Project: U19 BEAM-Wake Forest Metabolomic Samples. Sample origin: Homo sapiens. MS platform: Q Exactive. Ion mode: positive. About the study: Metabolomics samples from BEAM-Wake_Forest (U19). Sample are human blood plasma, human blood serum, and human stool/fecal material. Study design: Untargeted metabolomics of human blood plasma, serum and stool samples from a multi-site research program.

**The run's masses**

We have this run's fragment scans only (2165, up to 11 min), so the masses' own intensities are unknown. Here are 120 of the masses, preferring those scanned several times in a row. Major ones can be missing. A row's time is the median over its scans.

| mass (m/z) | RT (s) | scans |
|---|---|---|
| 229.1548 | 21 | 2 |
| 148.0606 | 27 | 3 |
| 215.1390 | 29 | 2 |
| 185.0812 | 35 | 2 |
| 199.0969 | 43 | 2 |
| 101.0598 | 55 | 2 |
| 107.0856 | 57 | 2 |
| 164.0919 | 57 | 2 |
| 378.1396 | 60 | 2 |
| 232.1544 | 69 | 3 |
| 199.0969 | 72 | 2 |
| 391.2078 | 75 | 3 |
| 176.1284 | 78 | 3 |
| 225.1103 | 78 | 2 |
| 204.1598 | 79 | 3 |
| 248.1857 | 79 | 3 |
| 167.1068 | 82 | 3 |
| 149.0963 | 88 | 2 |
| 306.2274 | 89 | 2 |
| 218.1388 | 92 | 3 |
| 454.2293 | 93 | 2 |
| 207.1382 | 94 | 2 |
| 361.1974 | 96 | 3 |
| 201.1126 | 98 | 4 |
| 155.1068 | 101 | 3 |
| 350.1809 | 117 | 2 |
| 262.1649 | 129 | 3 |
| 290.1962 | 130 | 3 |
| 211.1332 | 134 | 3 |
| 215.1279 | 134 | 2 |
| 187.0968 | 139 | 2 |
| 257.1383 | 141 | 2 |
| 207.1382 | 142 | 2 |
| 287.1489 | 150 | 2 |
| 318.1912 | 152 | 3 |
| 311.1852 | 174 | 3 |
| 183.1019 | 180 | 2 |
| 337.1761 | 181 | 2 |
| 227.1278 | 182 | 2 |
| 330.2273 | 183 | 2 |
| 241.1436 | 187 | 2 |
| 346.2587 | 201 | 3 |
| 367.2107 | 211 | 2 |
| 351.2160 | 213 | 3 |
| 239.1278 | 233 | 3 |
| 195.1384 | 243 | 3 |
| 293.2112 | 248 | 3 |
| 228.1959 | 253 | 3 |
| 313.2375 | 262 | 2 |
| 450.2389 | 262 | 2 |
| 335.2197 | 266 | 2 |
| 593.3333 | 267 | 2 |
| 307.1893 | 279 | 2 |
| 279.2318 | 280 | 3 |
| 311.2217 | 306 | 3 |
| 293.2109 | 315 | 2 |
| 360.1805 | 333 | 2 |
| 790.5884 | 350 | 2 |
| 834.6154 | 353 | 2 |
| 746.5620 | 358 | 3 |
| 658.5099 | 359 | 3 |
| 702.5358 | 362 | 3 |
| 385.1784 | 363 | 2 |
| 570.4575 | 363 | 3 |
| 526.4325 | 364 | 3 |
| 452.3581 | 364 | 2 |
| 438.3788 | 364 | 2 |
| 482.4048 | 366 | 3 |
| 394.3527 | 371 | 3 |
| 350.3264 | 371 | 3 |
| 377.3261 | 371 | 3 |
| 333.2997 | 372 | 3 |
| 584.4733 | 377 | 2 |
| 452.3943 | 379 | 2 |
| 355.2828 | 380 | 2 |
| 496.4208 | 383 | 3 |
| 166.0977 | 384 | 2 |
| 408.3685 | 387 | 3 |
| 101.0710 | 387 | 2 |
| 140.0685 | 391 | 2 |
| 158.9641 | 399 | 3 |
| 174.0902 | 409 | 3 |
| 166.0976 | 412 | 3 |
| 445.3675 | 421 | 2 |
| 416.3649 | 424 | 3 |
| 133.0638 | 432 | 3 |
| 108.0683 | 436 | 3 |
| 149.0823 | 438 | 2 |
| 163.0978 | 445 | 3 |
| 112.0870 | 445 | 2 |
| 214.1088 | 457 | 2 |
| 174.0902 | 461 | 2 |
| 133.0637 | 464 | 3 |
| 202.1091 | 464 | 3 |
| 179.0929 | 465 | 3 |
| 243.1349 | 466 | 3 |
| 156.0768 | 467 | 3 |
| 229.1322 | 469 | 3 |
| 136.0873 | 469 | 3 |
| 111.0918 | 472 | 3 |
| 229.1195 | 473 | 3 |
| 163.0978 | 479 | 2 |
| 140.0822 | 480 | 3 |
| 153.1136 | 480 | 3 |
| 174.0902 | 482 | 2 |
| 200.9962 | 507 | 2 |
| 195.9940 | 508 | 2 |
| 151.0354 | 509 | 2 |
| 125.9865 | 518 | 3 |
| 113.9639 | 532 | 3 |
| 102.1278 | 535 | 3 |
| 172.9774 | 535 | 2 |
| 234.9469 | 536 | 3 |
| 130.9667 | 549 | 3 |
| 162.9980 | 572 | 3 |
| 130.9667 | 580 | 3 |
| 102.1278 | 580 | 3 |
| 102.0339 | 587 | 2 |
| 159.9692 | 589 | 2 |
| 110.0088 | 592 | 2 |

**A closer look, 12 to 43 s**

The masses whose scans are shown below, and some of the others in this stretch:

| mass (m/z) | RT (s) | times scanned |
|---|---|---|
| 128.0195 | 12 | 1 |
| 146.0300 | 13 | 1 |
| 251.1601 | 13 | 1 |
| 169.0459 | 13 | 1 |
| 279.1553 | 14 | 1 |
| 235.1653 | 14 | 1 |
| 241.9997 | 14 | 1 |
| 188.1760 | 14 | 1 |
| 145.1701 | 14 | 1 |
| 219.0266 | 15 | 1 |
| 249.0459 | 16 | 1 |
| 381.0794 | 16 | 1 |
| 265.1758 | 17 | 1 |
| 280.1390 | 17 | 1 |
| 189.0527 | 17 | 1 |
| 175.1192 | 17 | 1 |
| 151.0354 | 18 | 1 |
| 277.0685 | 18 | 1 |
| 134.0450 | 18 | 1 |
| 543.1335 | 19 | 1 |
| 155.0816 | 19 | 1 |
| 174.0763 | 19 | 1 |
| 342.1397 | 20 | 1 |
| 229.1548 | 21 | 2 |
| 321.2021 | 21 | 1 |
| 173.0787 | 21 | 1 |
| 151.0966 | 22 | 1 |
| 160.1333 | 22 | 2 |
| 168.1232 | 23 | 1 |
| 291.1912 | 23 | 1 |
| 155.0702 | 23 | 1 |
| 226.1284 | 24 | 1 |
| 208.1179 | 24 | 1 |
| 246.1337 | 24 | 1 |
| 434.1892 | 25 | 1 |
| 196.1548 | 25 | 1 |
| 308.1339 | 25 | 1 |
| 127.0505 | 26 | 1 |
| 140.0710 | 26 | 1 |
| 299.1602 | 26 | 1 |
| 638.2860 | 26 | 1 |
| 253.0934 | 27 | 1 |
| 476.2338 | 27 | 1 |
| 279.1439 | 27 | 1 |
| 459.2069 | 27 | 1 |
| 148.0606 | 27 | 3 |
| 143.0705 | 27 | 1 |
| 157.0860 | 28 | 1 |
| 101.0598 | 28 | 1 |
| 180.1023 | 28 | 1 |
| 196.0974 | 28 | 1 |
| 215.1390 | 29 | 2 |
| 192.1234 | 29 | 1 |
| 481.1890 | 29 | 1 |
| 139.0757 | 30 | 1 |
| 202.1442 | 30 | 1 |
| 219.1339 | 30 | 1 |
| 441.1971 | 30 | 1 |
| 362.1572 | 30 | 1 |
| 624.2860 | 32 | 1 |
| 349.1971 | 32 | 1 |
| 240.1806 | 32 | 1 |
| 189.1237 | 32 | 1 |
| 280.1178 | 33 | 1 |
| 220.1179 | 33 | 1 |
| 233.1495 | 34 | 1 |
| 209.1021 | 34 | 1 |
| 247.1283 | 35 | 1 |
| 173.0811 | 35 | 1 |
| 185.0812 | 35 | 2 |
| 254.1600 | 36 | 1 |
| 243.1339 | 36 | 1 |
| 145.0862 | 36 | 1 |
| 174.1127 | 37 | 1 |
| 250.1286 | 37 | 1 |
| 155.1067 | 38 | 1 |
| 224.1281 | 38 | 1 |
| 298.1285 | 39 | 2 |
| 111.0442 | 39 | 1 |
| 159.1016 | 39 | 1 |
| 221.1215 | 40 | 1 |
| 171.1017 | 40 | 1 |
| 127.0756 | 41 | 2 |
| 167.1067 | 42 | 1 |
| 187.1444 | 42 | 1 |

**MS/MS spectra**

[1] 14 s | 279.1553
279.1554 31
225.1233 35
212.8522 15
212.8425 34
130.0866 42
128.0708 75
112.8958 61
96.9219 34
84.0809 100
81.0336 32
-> Likely formula C11H22N2O6 ([M+H]+, ion C11H23N2O6+). Confidence 0.90. Likely class: Carboxylic acids and derivatives.
Chance of each structure for C11H22N2O6 [M+H]+:
NC(CCCCNCC(=O)C(O)C(O)CO)C(=O)O 0.39
NC(CCCCNCC1(O)OCC(O)C1O)C(=O)O 0.17
something else 0.44
Peak formulas, by exact mass:
279.1554 = precursor
225.1233 = C11H17N2O3+
130.0866 = C6H12NO2+
128.0708 = C6H10NO2+
84.0809 = C5H10N+
81.0336 = C5H5O+

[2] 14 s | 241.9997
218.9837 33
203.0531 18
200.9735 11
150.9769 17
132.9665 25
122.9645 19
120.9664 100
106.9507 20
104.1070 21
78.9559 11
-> Likely inorganic or metal-containing ion. Confidence 0.80.

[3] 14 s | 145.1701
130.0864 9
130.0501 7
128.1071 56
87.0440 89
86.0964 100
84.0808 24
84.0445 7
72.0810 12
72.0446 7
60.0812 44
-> [M]+ of C8H21N2; best candidate, uncertain: C[N+](C)(C)CCCCCN.

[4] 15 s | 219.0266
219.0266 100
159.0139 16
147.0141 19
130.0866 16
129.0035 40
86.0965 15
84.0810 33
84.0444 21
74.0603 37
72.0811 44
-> Low-mass fragments fit 84.0444 C4H6NO+, 74.0603 C3H8NO+.

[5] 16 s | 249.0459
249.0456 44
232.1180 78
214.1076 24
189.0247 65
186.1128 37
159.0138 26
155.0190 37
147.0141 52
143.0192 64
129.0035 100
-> Mass differences fit C2H4O2 to 189.0247.

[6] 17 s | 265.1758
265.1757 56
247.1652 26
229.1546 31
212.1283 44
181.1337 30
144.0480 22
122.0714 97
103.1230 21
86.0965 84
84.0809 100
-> Likely formula C11H24N2O5 ([M+H]+, ion C11H25N2O5+). Confidence 0.72.
Chance of each structure for C11H24N2O5 [M+H]+:
NCCCCCNCC(=O)C(O)C(O)C(O)CO (in silico) 0.17
something else 0.83
Peak formulas, by exact mass:
265.1757 = precursor
247.1652 = C11H23N2O4+
229.1546 = C11H21N2O3+
212.1283 = C11H18NO3+
181.1337 = C10H17N2O+
103.1230 = C5H15N2+
86.0965 = C5H12N+
84.0809 = C5H10N+

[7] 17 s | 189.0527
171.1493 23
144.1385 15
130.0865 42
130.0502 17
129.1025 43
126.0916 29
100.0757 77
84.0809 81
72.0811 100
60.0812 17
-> Low-mass fragments fit 130.0502 C5H8NO3+, 100.0757 C5H10NO+, 84.0809 C5H10N+, 72.0811 C4H10N+, 60.0812 C3H10N+.

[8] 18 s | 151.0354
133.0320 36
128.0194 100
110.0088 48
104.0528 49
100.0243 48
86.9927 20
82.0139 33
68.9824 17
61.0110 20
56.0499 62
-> Reads as magnesium adduct ion (MgC5H7N2O2+). This scan alone may not settle the call. Confidence 0.77.

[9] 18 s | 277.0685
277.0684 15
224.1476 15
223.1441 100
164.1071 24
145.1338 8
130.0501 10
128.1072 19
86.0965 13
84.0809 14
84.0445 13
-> Low-mass fragments fit 130.0501 C5H8NO3+, 128.1072 C7H14NO+, 86.0965 C5H12N+, 84.0809 C5H10N+, 84.0445 C4H6NO+.

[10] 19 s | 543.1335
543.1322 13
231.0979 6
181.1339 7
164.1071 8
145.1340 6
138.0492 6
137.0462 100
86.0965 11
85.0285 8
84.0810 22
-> Low-mass fragments fit 164.1071 C10H14NO+, 145.1340 C7H17N2O+, 137.0462 C5H5N4O+, 86.0965 C5H12N+, 85.0285 C4H5O2+, 84.0810 C5H10N+. Candidate ion formulas, none certain: C17H28N4O14P+ 0.43.

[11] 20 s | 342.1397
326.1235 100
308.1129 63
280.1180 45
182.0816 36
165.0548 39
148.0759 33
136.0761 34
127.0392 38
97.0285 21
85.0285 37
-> The ion is C12H24NO10+. This scan alone may not settle the call. Confidence 0.95.
Peak formulas, by exact mass:
182.0816 = C9H12NO3+
165.0548 = C9H9O3+
127.0392 = C6H7O3+
97.0285 = C5H5O2+
85.0285 = C4H5O2+

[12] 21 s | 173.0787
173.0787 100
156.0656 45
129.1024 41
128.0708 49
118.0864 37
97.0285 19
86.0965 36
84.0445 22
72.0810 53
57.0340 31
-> Low-mass fragments fit 128.0708 C6H10NO2+, 97.0285 C5H5O2+.

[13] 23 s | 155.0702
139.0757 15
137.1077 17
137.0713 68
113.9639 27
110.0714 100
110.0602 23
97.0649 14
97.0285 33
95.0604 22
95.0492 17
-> Tentative composition C8H11O3+.

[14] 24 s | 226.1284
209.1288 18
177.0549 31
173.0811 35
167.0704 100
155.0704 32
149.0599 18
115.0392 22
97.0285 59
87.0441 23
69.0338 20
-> Tentative composition C8H20NO6+. This ion alone may not settle the call. Confidence 0.87.
Peak formulas, by exact mass:
173.0811 = C8H13O4+
155.0704 = C8H11O3+
115.0392 = C5H7O3+
97.0285 = C5H5O2+
87.0441 = C4H7O2+
69.0338 = C4H5O+

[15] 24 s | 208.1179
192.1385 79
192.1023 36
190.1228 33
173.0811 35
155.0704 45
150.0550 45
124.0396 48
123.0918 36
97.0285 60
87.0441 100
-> Tentative composition C8H18NO5+. Confidence 0.90.
Peak formulas, by exact mass:
173.0811 = C8H13O4+
155.0704 = C8H11O3+
124.0396 = C6H6NO2+
97.0285 = C5H5O2+
87.0441 = C4H7O2+

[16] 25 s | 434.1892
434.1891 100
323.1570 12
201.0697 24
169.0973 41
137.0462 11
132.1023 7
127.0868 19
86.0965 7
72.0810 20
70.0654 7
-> Likely formula C17H31N5O4S2 ([M+H]+, ion C17H32N5O4S2+). Confidence 0.86. Likely class: Carboxylic acids and derivatives.
Peak formulas, by exact mass:
434.1891 = precursor
323.1570 = C12H27N4O2S2+
169.0973 = C8H13N2O2+
132.1023 = C6H14NO2+
127.0868 = C6H11N2O+
86.0965 = C5H12N+
72.0810 = C4H10N+
70.0654 = C4H8N+

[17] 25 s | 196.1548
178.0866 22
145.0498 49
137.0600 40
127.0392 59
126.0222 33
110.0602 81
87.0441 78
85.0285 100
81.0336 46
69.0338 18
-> Not annotated.

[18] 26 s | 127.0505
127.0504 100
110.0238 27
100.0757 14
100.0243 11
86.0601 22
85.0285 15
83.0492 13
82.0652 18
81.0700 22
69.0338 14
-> [M+H]+ of C5H6N2O2; best candidate, uncertain: Thymine, Cc1cnc(O)nc1O.

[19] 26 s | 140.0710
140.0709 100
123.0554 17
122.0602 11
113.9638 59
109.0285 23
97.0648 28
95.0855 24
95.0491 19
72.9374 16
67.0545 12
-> Tentative composition C7H10NO2+. Possibly formed in the source.

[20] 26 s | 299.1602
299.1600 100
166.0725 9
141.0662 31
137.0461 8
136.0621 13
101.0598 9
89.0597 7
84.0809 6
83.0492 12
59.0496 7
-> Likely formula C14H22N2O5 ([M+H]+, ion C14H23N2O5+). This scan alone may not settle the call. Confidence 0.72.
Peak formulas, by exact mass:
299.1600 = precursor
141.0662 = C6H9N2O2+
101.0598 = C5H9O2+
89.0597 = C4H9O2+
84.0809 = C5H10N+
83.0492 = C5H7O+
59.0496 = C3H7O+

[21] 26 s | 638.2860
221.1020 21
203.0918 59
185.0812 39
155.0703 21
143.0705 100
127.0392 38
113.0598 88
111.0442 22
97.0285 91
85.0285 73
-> Likely formula C24H44O18 ([M+NH4]+, ion C24H48NO18+). Confidence 0.88.
Peak formulas, by exact mass:
221.1020 = C9H17O6+
203.0918 = C9H15O5+
185.0812 = C9H13O4+
155.0703 = C8H11O3+
143.0705 = C7H11O3+
127.0392 = C6H7O3+
113.0598 = C6H9O2+
111.0442 = C6H7O2+
97.0285 = C5H5O2+
85.0285 = C4H5O2+

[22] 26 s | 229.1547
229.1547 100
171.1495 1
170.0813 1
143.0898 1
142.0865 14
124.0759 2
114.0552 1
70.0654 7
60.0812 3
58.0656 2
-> [M]+ of C11H21N2O3; best candidate, uncertain: Tmap, CC(C(=O)N1CCCC1C(=O)[O-])[N+](C)(C)C. Confidence 0.70. Likely class: Carboxylic acids and derivatives.
Chance of each structure for C11H20N2O3 [M]+:
Tmap, CC(C(=O)N1CCCC1C(=O)[O-])[N+](C)(C)C 0.70
something else 0.30
Peak formulas, by exact mass:
229.1547 = precursor
171.1495 = C9H19N2O+
170.0813 = C8H12NO3+
142.0865 = C7H12NO2+
124.0759 = C7H10NO+
114.0552 = C5H8NO2+
70.0654 = C4H8N+
60.0812 = C3H10N+
58.0656 = C3H8N+

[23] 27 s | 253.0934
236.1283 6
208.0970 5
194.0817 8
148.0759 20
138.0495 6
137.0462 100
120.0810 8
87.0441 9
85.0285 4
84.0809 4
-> Tentatively Deoxyinosine, O=c1[nH]cnc2c1ncn2C1CC(O)C(CO)O1 or a related isomer (C10H12N4O4, [M+H]+). Confidence 0.69.
Chance of each structure for C10H12N4O4 [M+H]+:
Deoxyinosine, O=c1[nH]cnc2c1ncn2C1CC(O)C(CO)O1 0.35
something else 0.65
Peak formulas, by exact mass:
148.0759 = C9H10NO+
137.0462 = C5H5N4O+
120.0810 = C8H10N+
87.0441 = C4H7O2+

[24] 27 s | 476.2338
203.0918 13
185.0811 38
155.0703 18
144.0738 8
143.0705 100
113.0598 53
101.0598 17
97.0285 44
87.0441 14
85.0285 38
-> Likely formula C18H34O13 ([M+NH4]+, ion C18H38NO13+). Confidence 0.88.
Peak formulas, by exact mass:
203.0918 = C9H15O5+
185.0811 = C9H13O4+
155.0703 = C8H11O3+
143.0705 = C7H11O3+
113.0598 = C6H9O2+
101.0598 = C5H9O2+
97.0285 = C5H5O2+
87.0441 = C4H7O2+
85.0285 = C4H5O2+

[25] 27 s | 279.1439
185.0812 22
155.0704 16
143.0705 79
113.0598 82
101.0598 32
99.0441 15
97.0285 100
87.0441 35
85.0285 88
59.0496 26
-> Candidate ion formulas, none certain: C12H23O7+ 0.89. If right, neutral C12H22O7, [M+H]+. Assuming C12H23O7+: fragment formulas: 185.0812 C9H13O4+, 143.0705 C7H11O3+, 113.0598 C6H9O2+, 101.0598 C5H9O2+, 99.0441 C5H7O2+, 97.0285 C5H5O2+, 87.0441 C4H7O2+, 85.0285 C4H5O2+, 59.0496 C3H7O+.

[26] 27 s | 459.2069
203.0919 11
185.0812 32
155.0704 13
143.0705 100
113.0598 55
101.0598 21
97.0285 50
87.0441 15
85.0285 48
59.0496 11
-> Comes out with scan 24, and the two masses fit one molecule, C18H34O13, as [M+NH4]+ there and [M+H]+ here. So this ion is probably C18H35O13+.
Peak formulas, by exact mass:
203.0919 = C9H15O5+
185.0812 = C9H13O4+
155.0704 = C8H11O3+
143.0705 = C7H11O3+
113.0598 = C6H9O2+
101.0598 = C5H9O2+
97.0285 = C5H5O2+
87.0441 = C4H7O2+
85.0285 = C4H5O2+
59.0496 = C3H7O+

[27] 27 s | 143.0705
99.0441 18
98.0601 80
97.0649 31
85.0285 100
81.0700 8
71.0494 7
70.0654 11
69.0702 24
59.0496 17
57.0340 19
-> Mass differences fit CH2O2 to 97.0649, C2H2O3 to 69.0702. Low-mass fragments fit 99.0441 C5H7O2+, 98.0601 C5H8NO+, 97.0649 C6H9O+, 85.0285 C4H5O2+, 81.0700 C6H9+, 71.0494 C4H7O+, 70.0654 C4H8N+, 69.0702 C5H9+, 59.0496 C3H7O+, 57.0340 C3H5O+.

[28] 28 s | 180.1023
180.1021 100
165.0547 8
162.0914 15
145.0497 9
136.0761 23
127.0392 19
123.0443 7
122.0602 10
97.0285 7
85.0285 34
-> Mass differences fit H2O to 162.0914. Low-mass fragments fit 136.0761 C8H10NO+, 123.0443 C7H7O2+, 122.0602 C7H8NO+, 97.0285 C5H5O2+, 85.0285 C4H5O2+.

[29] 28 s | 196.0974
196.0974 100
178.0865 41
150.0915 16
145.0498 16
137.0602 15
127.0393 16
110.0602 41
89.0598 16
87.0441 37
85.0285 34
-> Mass differences fit H2O to 178.0865, CH2O2 to 150.0915. Candidate ion formulas, none certain: C10H14NO3+ 0.82. If right, neutral C10H13NO3, [M+H]+. Assuming C10H14NO3+: fragments: 178.0865 C10H12NO2+, 150.0915 C9H12NO+, 137.0602 C8H9O2+, 127.0393 C6H7O3+, 110.0602 C6H8NO+, 89.0598 C4H9O2+, 87.0441 C4H7O2+, 85.0285 C4H5O2+.

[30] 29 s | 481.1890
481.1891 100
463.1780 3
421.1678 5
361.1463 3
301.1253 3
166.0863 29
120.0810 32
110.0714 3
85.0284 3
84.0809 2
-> Comes out with scan 24, and together they fit one molecule, C18H34O13, as [M+NH4]+ there and [M+Na]+ here. Without that clue: Mass differences fit H2O to 463.1780, C2H4O2 to 421.1678. Low-mass fragments fit 120.0810 C8H10N+, 110.0714 C5H8N3+, 85.0284 C4H5O2+, 84.0809 C5H10N+. Candidate ion formulas, none certain: C16H29N6O11+ 0.16.

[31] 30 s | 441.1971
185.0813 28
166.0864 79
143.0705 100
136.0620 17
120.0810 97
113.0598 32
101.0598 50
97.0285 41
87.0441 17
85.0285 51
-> Low-mass fragments fit 143.0705 C7H11O3+, 136.0620 C5H6N5+, 120.0810 C8H10N+, 113.0598 C6H9O2+, 101.0598 C5H9O2+, 97.0285 C5H5O2+, 87.0441 C4H7O2+, 85.0285 C4H5O2+.

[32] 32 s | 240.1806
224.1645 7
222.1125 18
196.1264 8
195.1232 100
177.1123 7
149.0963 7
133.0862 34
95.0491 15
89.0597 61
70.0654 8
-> [M+NH4]+ of C10H22O5; best candidate, uncertain: 3,6,9,12-Tetraoxatetradecan-1-ol, CCOCCOCCOCCOCCO. Confidence 0.70. Likely class: Organooxygen compounds.
Chance of each structure for C10H22O5 [M+NH4]+:
3,6,9,12-Tetraoxatetradecan-1-ol, CCOCCOCCOCCOCCO 0.70
something else 0.30
Peak formulas, by exact mass:
195.1232 = C8H19O5+
177.1123 = C8H17O4+
95.0491 = C6H7O+
89.0597 = C4H9O2+

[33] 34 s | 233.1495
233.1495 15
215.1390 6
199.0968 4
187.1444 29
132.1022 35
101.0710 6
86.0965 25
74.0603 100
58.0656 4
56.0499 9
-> Likely formula C10H20N2O4 ([M+H]+, ion C10H21N2O4+). Confidence 0.98. Likely class: Carboxylic acids and derivatives.
Peak formulas, by exact mass:
233.1495 = precursor
215.1390 = C10H19N2O3+
187.1444 = C9H19N2O2+
132.1022 = C6H14NO2+
101.0710 = C4H9N2O+
86.0965 = C5H12N+
74.0603 = C3H8NO+
56.0499 = C3H6N+

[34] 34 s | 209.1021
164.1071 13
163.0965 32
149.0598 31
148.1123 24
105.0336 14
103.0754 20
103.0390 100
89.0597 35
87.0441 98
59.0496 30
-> Mass differences fit CH2O2 to 163.0965. Low-mass fragments fit 163.0965 C7H15O4+, 103.0754 C5H11O2+, 103.0390 C4H7O3+, 89.0597 C4H9O2+, 87.0441 C4H7O2+, 59.0496 C3H7O+.

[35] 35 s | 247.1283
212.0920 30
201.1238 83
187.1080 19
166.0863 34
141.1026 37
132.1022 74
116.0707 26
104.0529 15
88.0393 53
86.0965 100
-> Likely formula C10H18N2O5 ([M+H]+, ion C10H19N2O5+). Confidence 0.96. Likely class: Carboxylic acids and derivatives.
Chance of each structure for C10H18N2O5 [M+H]+:
Asp-Ile, CCC(C)C(NC(=O)C(N)CC(=O)O)C(=O)O 0.23
aspartylleucine, CC(C)CC(NC(=O)C(N)CC(=O)O)C(=O)O 0.15
something else 0.62
Peak formulas, by exact mass:
212.0920 = C10H14NO4+
201.1238 = C9H17N2O3+
187.1080 = C8H15N2O3+
166.0863 = C9H12NO2+
141.1026 = C7H13N2O+
132.1022 = C6H14NO2+
116.0707 = C5H10NO2+
88.0393 = C3H6NO2+
86.0965 = C5H12N+

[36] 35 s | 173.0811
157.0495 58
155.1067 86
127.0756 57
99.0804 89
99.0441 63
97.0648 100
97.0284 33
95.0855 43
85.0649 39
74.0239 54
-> Mass differences fit CH2O2 to 127.0756, C2H2O3 to 99.0804. Low-mass fragments fit 157.0495 C7H9O4+, 127.0756 C7H11O2+, 99.0804 C6H11O+, 99.0441 C5H7O2+, 97.0648 C6H9O+, 97.0284 C5H5O2+, 95.0855 C7H11+, 85.0649 C5H9O+.

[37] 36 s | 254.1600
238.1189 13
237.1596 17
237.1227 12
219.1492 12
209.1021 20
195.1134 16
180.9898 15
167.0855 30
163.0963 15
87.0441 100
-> Tentative composition C10H24NO6+. Confidence 0.57.
Peak formulas, by exact mass:
209.1021 = C8H17O6+
163.0963 = C7H15O4+
87.0441 = C4H7O2+

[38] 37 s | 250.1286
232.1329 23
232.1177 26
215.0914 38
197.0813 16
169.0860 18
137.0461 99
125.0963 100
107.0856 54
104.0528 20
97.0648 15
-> Tentative composition C10H20NO6+. This ion alone may not settle the call. Confidence 0.68.
Peak formulas, by exact mass:
232.1177 = C10H18NO5+
215.0914 = C10H15O5+
197.0813 = C10H13O4+
169.0860 = C9H13O3+
125.0963 = C8H13O+
107.0856 = C8H11+
97.0648 = C6H9O+

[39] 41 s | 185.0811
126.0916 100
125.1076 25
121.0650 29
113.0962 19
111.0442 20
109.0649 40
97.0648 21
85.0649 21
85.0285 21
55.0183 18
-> The ion is C9H13O4+. Confidence 0.96.
Peak formulas, by exact mass:
121.0650 = C8H9O+
113.0962 = C7H13O+
111.0442 = C6H7O2+
109.0649 = C7H9O+
97.0648 = C6H9O+
85.0649 = C5H9O+
85.0285 = C4H5O2+
55.0183 = C3H3O+

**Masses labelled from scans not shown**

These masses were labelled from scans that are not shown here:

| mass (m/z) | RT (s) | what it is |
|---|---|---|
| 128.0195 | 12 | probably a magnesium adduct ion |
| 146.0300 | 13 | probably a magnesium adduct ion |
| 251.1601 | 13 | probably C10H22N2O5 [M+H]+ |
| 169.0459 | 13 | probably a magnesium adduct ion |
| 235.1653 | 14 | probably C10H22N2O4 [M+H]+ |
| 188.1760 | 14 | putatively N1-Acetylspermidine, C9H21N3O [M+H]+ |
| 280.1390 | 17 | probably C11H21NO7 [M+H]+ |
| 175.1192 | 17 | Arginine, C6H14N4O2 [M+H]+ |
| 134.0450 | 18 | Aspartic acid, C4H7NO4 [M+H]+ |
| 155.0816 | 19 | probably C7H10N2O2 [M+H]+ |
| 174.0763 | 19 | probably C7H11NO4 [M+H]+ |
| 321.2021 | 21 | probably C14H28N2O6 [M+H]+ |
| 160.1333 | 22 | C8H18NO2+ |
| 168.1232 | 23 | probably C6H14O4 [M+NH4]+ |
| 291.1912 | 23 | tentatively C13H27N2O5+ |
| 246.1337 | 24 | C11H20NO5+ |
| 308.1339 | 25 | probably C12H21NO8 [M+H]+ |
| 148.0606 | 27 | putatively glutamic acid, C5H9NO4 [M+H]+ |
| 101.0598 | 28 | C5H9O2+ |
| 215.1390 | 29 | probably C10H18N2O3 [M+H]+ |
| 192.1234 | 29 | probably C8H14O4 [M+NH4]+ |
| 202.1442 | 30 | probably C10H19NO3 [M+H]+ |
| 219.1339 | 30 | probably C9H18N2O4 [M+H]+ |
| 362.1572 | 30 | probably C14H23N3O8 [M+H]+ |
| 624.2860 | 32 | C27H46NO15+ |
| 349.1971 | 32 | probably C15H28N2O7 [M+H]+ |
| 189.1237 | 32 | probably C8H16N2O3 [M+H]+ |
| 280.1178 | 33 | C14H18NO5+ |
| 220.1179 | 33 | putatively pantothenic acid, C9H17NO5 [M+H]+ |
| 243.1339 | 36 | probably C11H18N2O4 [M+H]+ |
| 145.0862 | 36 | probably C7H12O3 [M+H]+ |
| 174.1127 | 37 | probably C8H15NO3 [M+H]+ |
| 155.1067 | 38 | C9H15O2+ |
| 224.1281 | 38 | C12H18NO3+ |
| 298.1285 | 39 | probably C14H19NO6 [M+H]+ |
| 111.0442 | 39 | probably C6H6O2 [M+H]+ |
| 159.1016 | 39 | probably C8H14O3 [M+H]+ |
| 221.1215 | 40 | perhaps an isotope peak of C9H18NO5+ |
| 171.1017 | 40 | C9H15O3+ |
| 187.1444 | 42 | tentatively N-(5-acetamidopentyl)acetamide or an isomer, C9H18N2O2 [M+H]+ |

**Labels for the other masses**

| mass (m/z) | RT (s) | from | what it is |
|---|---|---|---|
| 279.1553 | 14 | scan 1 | probably C11H22N2O6 [M+H]+ |
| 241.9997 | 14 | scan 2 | probably an inorganic or metal-containing ion |
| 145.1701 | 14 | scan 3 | tentatively C[N+](C)(C)CCCCCN, C8H21N2 [M]+ |
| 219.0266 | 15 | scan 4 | not assigned |
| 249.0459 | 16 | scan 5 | not assigned |
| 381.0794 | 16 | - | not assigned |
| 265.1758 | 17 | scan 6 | probably C11H24N2O5 [M+H]+ |
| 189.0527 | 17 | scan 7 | not assigned |
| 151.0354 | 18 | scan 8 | probably a magnesium adduct ion |
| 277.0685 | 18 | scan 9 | not assigned |
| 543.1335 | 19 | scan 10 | not assigned |
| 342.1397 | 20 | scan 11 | probably C12H24NO10+ |
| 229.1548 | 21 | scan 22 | tentatively Tmap, C11H21N2O3 [M]+ |
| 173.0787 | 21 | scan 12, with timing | probably [M+Na]+ of the molecule that gives 168.1232 (C6H14O4) |
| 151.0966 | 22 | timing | probably [M+H]+ of the molecule that gives 168.1232 (C6H14O4) |
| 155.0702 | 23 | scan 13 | tentatively C8H11O3+ |
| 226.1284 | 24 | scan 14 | tentatively C8H20NO6+ |
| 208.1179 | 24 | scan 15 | tentatively C8H18NO5+ |
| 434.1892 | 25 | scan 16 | probably C17H31N5O4S2 [M+H]+ |
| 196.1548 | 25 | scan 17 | not assigned |
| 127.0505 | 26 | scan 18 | tentatively Thymine, C5H6N2O2 [M+H]+ |
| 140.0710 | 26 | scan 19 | tentatively C7H10NO2+ |
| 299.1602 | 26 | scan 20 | probably C14H22N2O5 [M+H]+ |
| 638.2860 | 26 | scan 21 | probably C24H44O18 [M+NH4]+ |
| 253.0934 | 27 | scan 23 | tentatively Deoxyinosine or an isomer, C10H12N4O4 [M+H]+ |
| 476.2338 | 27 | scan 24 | probably C18H34O13 [M+NH4]+ |
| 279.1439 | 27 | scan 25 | not assigned |
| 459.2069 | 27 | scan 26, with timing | probably [M+H]+ of the molecule that gives 476.2338 (C18H34O13) |
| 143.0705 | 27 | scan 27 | not assigned |
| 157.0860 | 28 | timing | probably [M+H-H2O]+ of the molecule that gives 192.1234 (C8H14O4) |
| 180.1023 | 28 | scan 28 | not assigned |
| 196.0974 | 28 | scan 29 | not assigned |
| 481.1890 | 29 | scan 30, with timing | probably [M+Na]+ of the molecule that gives 476.2338 (C18H34O13) |
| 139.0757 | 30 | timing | probably [M+H-2H2O]+ of the molecule that gives 192.1234 (C8H14O4) |
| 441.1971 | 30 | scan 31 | not assigned |
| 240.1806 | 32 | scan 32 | tentatively 3,6,9,12-Tetraoxatetradecan-1-ol, C10H22O5 [M+NH4]+, usually a lab contaminant |
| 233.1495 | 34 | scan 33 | probably C10H20N2O4 [M+H]+ |
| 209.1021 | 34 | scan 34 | not assigned |
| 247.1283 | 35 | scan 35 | probably C10H18N2O5 [M+H]+ |
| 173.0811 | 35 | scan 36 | not assigned |
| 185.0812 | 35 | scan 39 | C9H13O4+ |
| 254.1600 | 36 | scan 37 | tentatively C10H24NO6+ |
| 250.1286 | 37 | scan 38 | tentatively C10H20NO6+ |
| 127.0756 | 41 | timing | probably [M+H-H2O]+ of the molecule that gives 145.0862 (C7H12O3) |
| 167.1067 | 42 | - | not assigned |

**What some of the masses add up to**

- At 23 s, 3 masses probably come from one molecule, C6H14O4: 168.1232 [M+NH4]+, 151.0966 [M+H]+ and 173.0787 [M+Na]+.
- At 27 s, 3 masses probably come from one molecule, C18H34O13: 476.2338 [M+NH4]+, 459.2069 [M+H]+ and 481.1890 [M+Na]+.
- At 29 s, 3 masses probably come from one molecule, C8H14O4: 192.1234 [M+NH4]+, 157.0860 [M+H-H2O]+ and 139.0757 [M+H-2H2O]+.
- At 36 s, 2 masses probably come from one molecule, C7H12O3: 145.0862 [M+H]+ and 127.0756 [M+H-H2O]+.